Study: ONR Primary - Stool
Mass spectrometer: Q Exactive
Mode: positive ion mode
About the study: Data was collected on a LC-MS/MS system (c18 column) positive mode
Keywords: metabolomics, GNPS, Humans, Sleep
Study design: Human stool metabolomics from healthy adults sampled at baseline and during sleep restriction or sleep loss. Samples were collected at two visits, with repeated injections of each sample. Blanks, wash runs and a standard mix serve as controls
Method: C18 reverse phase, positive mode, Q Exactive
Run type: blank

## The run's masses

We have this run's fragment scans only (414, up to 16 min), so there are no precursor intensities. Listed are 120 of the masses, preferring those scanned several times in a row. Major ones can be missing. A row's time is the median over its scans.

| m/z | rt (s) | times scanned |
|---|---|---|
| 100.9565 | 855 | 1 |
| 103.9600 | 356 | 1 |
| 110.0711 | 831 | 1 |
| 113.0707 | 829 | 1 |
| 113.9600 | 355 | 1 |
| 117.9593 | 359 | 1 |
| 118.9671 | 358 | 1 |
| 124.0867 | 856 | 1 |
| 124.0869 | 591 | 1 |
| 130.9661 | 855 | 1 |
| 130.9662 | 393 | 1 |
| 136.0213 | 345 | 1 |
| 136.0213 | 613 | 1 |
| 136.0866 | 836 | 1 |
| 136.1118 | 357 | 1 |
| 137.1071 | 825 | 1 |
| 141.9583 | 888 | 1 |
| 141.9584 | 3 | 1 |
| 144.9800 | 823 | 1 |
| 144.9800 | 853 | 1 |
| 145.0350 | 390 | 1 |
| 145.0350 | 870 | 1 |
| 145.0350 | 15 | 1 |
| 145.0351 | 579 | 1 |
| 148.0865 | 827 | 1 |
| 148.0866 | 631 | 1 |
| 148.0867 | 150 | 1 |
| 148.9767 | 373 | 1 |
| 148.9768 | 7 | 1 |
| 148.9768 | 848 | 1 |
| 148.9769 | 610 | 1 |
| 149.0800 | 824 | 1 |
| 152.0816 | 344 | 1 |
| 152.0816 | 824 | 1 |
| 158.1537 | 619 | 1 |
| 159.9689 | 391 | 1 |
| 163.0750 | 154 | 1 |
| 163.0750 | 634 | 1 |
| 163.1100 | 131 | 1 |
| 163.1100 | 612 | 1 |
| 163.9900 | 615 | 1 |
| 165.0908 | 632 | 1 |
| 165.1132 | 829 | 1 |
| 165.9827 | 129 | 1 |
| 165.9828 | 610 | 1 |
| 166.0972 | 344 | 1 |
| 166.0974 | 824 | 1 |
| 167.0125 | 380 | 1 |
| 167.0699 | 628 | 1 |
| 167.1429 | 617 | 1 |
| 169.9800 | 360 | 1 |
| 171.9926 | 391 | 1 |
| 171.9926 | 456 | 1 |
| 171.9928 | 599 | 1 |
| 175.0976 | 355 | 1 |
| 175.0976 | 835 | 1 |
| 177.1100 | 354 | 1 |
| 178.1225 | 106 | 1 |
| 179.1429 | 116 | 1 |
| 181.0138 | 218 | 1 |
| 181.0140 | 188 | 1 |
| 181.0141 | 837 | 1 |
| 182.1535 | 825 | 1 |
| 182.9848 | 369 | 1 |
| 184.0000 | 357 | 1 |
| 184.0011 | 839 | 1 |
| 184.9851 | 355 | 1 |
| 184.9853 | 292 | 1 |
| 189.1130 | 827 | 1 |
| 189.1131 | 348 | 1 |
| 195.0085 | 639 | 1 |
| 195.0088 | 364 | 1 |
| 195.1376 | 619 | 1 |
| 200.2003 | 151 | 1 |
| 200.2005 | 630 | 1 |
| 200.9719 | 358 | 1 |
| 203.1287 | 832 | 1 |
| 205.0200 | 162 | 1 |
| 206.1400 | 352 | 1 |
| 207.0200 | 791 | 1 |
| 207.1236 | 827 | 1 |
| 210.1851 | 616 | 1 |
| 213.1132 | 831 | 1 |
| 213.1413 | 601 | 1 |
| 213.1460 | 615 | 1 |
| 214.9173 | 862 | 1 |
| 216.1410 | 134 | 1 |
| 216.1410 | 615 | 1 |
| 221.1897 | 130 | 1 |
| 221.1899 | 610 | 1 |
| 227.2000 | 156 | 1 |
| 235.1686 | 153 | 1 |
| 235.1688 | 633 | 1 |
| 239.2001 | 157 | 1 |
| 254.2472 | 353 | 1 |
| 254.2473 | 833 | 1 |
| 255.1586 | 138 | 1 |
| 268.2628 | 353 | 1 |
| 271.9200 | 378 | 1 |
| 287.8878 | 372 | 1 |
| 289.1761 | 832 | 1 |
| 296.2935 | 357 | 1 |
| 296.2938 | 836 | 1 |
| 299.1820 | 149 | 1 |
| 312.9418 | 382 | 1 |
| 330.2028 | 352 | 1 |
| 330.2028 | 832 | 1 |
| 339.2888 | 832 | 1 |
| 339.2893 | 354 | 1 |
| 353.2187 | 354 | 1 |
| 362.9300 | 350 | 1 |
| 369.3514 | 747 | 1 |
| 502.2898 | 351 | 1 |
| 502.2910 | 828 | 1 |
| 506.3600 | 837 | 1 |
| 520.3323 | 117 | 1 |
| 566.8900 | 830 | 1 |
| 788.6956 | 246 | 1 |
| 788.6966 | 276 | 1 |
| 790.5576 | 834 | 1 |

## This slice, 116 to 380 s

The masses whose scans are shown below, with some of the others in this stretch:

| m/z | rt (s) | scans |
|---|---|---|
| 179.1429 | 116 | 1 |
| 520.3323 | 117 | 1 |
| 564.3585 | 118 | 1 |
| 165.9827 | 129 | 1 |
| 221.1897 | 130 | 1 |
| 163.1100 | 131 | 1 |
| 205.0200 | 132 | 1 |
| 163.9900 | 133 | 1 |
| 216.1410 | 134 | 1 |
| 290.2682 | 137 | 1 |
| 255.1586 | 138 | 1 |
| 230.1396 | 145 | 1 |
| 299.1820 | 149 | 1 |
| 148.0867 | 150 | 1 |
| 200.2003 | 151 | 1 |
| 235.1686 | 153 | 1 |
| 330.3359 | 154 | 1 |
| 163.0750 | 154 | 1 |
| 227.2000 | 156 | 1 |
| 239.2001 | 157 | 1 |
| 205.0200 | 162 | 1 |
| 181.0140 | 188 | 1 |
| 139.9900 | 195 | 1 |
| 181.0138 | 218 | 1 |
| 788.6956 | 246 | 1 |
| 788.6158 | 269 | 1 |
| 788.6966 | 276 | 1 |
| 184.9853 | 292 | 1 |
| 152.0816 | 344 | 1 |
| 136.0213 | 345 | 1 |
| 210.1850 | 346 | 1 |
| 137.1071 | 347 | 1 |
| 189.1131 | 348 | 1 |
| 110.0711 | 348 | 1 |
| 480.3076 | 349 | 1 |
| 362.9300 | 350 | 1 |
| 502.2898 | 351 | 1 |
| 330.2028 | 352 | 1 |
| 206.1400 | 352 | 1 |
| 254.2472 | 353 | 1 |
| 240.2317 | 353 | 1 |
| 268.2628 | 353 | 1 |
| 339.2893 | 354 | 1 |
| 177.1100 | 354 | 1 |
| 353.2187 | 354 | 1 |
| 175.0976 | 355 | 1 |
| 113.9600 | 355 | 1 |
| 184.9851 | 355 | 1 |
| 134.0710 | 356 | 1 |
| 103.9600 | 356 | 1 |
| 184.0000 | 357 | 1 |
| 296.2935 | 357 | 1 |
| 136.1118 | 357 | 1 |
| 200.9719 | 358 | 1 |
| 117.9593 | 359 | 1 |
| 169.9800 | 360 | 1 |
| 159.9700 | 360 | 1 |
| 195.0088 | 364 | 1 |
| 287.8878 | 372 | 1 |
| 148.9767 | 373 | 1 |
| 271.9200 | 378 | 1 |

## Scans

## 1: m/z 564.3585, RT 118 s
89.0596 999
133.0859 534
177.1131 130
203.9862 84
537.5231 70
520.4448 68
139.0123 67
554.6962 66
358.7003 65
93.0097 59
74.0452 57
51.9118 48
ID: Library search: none. No confident formula.

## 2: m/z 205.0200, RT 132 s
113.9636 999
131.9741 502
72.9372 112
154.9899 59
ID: Reads as inorganic or metal-containing ion.

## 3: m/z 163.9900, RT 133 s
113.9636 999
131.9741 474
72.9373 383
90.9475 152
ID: Reads as inorganic or metal-containing ion.

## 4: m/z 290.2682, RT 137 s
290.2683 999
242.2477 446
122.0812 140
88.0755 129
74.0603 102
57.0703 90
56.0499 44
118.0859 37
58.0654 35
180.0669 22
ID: Tentatively N,N-bis(2-hydroxyethyl)dodecan-1-amine oxide, CCCCCCCCCCCC[N+]([O-])(CCO)CCO or a related isomer (C16H35NO3, [M+H]+).
Structure candidates for C16H35NO3 [M+H]+, most likely first: 30% N,N-bis(2-hydroxyethyl)dodecan-1-amine oxide, CCCCCCCCCCCC[N+]([O-])(CCO)CCO; 70% none of these
Annotated peaks: 290.2683: C16H36NO3+ precursor; 242.2477: C15H32NO+ loss of CH4O2; 122.0812: C4H12NO3+ loss of C12H24; 118.0859: C5H12NO2+ loss of C11H24O; 88.0755: C4H10NO+; 74.0603: C3H8NO+; 58.0654: C3H8N+; 57.0703: C4H9+; 56.0499: C3H6N+

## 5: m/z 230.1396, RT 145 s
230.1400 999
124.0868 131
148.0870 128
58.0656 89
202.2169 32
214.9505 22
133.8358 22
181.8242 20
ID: Best ion formula, uncertain: C12H16N5+.
Annotated peaks: 230.1400: C12H16N5+ precursor; 148.0870: C8H10N3+ loss of C4H6N2; 124.0868: C6H10N3+ loss of C6H6N2; 58.0656: C3H8N+ loss of C9H8N4

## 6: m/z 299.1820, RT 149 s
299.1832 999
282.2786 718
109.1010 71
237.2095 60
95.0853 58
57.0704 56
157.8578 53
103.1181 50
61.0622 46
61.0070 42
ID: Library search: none. No confident formula.

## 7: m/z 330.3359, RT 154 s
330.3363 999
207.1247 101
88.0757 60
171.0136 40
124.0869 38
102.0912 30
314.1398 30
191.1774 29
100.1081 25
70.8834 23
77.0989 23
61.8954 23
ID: Best ion formula, uncertain: C20H44NO2+.

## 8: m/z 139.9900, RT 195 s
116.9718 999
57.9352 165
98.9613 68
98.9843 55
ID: Reads as inorganic or metal-containing ion.

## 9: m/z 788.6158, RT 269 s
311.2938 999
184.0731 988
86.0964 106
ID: phosphatidylcholine; PC 36:1; C44H86NO8P; [M+H]+. Sum composition; the individual chains are not resolved.
Annotated peaks: 311.2938: C20H39O2+; 184.0731: C5H15NO4P+; 86.0964: C5H12N+

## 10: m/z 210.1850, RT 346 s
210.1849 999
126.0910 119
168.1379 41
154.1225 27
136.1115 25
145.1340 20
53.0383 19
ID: Composition C13H24NO+; not identified further.
Annotated peaks: 210.1849: C13H24NO+ precursor; 168.1379: C10H18NO+ loss of C3H6; 154.1225: C9H16NO+ loss of C4H8; 136.1115: C9H14N+ loss of C4H10O; 126.0910: C7H12NO+ loss of C6H12; 53.0383: C4H5+ loss of C9H19NO

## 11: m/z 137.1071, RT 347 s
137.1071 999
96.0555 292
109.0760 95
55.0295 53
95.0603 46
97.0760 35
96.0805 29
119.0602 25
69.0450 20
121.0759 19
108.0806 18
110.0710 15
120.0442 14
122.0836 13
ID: Ion C8H13N2+, likely [M+H]+ of C8H12N2; structure open.

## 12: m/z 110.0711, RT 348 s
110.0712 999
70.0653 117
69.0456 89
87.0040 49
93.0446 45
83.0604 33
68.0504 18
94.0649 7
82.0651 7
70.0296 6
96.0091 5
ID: Best ion formula, uncertain: C5H8N3+. This spectrum alone may not be enough to confirm it.
Annotated peaks: 110.0712: C5H8N3+ precursor; 93.0446: C5H5N2+ loss of NH3; 83.0604: C4H7N2+ loss of HCN; 70.0653: C4H8N+ loss of CN2; 69.0456: C3H5N2+ loss of C2H3N; 68.0504: C4H6N+ loss of CH2N2

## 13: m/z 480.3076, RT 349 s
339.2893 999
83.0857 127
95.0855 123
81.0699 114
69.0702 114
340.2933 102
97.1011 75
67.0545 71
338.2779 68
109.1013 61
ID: lysophosphatidylethanolamine; LPE 18:1; C23H46NO7P; [M+H]+.
Annotated peaks: 339.2893: C21H39O3+ loss of C2H8NO4P; 109.1013: C8H13+; 97.1011: C7H13+; 95.0855: C7H11+; 83.0857: C6H11+; 81.0699: C6H9+; 69.0702: C5H9+; 67.0545: C5H7+

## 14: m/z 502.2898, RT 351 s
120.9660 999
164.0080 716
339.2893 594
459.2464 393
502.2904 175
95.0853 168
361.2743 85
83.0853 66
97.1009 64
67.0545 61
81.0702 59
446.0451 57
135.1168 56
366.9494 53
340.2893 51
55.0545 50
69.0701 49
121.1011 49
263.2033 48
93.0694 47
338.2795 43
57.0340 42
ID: Elutes with scan 13, and together they fit one molecule, C23H46NO7P, as [M+H]+ there and [M+Na]+ here. The ion is then C23H46NNaO7P+.
Annotated peaks: 502.2904: C23H46NNaO7P+ precursor; 459.2464: C21H41NaO7P+ loss of C2H5N; 339.2893: C21H39O3+ loss of C2H7NNaO4P; 164.0080: C2H8NNaO4P+; 135.1168: C10H15+; 121.1011: C9H13+; 97.1009: C7H13+; 95.0853: C7H11+; 93.0694: C7H9+; 83.0853: C6H11+; 81.0702: C6H9+; 69.0701: C5H9+; 67.0545: C5H7+; 57.0340: C3H5O+; 55.0545: C4H7+

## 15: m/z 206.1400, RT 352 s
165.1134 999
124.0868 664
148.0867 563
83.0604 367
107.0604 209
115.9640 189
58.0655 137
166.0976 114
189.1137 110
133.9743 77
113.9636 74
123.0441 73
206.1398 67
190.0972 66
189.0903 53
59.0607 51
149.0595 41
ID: Composition C10H16N5+; not identified further.
Annotated peaks: 206.1398: C10H16N5+ precursor; 189.1137: C10H13N4+ loss of NH3; 165.1134: C8H13N4+ loss of C2H3N; 148.0867: C8H10N3+ loss of C2H6N2; 124.0868: C6H10N3+ loss of C4H6N2; 107.0604: C6H7N2+ loss of C4H9N3; 83.0604: C4H7N2+ loss of C6H9N3; 59.0607: C2H7N2+ loss of C8H9N3; 58.0655: C3H8N+ loss of C7H8N4

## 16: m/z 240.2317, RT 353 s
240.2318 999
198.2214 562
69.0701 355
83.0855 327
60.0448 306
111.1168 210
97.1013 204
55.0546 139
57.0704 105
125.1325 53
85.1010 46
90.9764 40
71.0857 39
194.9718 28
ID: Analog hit: N-(10-hydroxy-10-methylundecyl)acetamide | CC(=O)NCCCCCCCCCC(C)(C)O | [M+H-H2O]+ | delta +14.0157 | +CH2. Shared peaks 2, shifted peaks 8. That gives C15H30NO+. Probably one more CH2 (methylated form or homolog); the site is not known. The link is tentative.
Annotated peaks: 240.2318: C15H30NO+ precursor; 198.2214: C13H28N+ loss of C2H2O; 125.1325: C9H17+ loss of C6H13NO; 111.1168: C8H15+ loss of C7H15NO; 97.1013: C7H13+ loss of C8H17NO; 85.1010: C6H13+ loss of C9H17NO; 83.0855: C6H11+ loss of C9H19NO; 71.0857: C5H11+ loss of C10H19NO; 69.0701: C5H9+ loss of C10H21NO; 60.0448: C2H6NO+ loss of C13H24; 57.0704: C4H9+ loss of C11H21NO; 55.0546: C4H7+ loss of C11H23NO

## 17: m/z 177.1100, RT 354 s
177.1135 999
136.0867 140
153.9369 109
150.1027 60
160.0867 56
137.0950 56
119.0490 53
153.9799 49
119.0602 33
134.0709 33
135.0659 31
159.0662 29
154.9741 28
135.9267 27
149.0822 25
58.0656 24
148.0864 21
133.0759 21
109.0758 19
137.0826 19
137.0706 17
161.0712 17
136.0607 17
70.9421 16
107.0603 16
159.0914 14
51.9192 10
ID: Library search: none. No confident formula.

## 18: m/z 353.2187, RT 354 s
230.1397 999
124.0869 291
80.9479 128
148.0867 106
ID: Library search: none. No confident formula.

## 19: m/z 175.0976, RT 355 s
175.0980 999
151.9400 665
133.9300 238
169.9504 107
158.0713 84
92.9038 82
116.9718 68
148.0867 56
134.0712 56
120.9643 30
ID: Composition C9H11N4+; not identified further. This scan alone may not settle the call.

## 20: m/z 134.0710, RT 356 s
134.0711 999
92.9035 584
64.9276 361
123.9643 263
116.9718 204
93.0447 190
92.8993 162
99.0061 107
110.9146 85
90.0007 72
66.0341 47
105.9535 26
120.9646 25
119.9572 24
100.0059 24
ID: Reads as inorganic or metal-containing ion.

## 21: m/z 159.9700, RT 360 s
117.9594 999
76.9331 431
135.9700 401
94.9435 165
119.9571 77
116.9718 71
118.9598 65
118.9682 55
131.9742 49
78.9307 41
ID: Reads as inorganic or metal-containing ion.

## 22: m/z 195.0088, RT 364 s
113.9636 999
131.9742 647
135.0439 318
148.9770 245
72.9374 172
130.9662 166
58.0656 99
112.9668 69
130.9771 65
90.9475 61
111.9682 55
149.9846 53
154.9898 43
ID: Reads as inorganic or metal-containing ion.

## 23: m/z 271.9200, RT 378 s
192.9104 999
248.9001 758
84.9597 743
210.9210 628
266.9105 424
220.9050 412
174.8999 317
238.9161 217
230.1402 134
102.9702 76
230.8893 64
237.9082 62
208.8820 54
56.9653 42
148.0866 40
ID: Reads as inorganic or metal-containing ion.

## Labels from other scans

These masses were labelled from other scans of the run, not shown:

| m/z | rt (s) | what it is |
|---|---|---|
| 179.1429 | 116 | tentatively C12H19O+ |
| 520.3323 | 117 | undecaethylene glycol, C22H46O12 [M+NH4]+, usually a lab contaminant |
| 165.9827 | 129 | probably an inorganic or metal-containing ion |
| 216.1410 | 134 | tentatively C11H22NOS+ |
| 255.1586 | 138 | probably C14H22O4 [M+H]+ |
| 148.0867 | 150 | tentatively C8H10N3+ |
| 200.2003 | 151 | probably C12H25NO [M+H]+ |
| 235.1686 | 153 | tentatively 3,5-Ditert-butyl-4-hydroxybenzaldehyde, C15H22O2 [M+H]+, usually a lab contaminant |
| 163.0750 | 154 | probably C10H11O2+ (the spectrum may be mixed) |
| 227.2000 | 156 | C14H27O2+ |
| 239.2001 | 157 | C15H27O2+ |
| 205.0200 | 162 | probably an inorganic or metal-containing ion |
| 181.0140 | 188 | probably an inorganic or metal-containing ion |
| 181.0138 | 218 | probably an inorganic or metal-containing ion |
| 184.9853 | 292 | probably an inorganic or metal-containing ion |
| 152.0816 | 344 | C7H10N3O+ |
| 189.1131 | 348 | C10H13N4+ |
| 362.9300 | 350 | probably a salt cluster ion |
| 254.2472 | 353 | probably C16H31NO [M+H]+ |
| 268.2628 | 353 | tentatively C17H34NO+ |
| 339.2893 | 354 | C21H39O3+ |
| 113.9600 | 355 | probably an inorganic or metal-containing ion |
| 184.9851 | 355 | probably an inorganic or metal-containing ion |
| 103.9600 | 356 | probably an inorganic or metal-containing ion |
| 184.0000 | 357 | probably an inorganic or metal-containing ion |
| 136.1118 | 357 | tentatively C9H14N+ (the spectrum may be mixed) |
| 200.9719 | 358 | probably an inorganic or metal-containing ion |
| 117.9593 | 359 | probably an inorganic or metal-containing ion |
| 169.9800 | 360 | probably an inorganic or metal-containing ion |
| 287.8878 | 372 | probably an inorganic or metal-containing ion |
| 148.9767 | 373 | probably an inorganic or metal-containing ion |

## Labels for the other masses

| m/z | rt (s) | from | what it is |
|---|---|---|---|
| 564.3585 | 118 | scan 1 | not assigned |
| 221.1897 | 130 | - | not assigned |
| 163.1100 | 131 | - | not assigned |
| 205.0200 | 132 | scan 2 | probably an inorganic or metal-containing ion |
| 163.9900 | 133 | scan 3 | probably an inorganic or metal-containing ion |
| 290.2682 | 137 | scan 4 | tentatively N,N-bis(2-hydroxyethyl)dodecan-1-amine oxide or an isomer, C16H35NO3 [M+H]+, usually a lab contaminant |
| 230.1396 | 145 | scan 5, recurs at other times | tentatively C12H16N5+ (perhaps background, or a peak's tail) |
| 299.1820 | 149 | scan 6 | not assigned |
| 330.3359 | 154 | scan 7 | tentatively C20H44NO2+ |
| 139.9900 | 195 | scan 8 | probably an inorganic or metal-containing ion |
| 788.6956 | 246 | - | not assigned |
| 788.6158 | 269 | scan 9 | PC 36:1, C44H86NO8P [M+H]+ |
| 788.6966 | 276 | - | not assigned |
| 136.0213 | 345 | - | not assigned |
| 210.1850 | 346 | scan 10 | C13H24NO+ |
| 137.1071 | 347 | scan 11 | probably C8H12N2 [M+H]+ |
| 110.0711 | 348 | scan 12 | tentatively C5H8N3+ |
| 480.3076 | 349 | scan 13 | LPE 18:1, C23H46NO7P [M+H]+ |
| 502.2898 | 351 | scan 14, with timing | probably [M+Na]+ of the molecule that gives 480.3076 (LPE 18:1) |
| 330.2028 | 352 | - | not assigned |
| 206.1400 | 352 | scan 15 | C10H16N5+ |
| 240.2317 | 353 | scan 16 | C15H30NO+ |
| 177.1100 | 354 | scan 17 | not assigned |
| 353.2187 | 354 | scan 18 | not assigned |
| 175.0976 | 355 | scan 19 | probably C9H11N4+ |
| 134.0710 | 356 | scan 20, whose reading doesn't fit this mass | not assigned |
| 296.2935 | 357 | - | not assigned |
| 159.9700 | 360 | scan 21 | probably an inorganic or metal-containing ion |
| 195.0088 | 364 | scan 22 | probably an inorganic or metal-containing ion |
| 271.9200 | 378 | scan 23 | probably an inorganic or metal-containing ion |

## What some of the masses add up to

- At 349 s, 2 masses probably come from one molecule, LPE 18:1 (C23H46NO7P): 480.3076 [M+H]+ and 502.2898 [M+Na]+.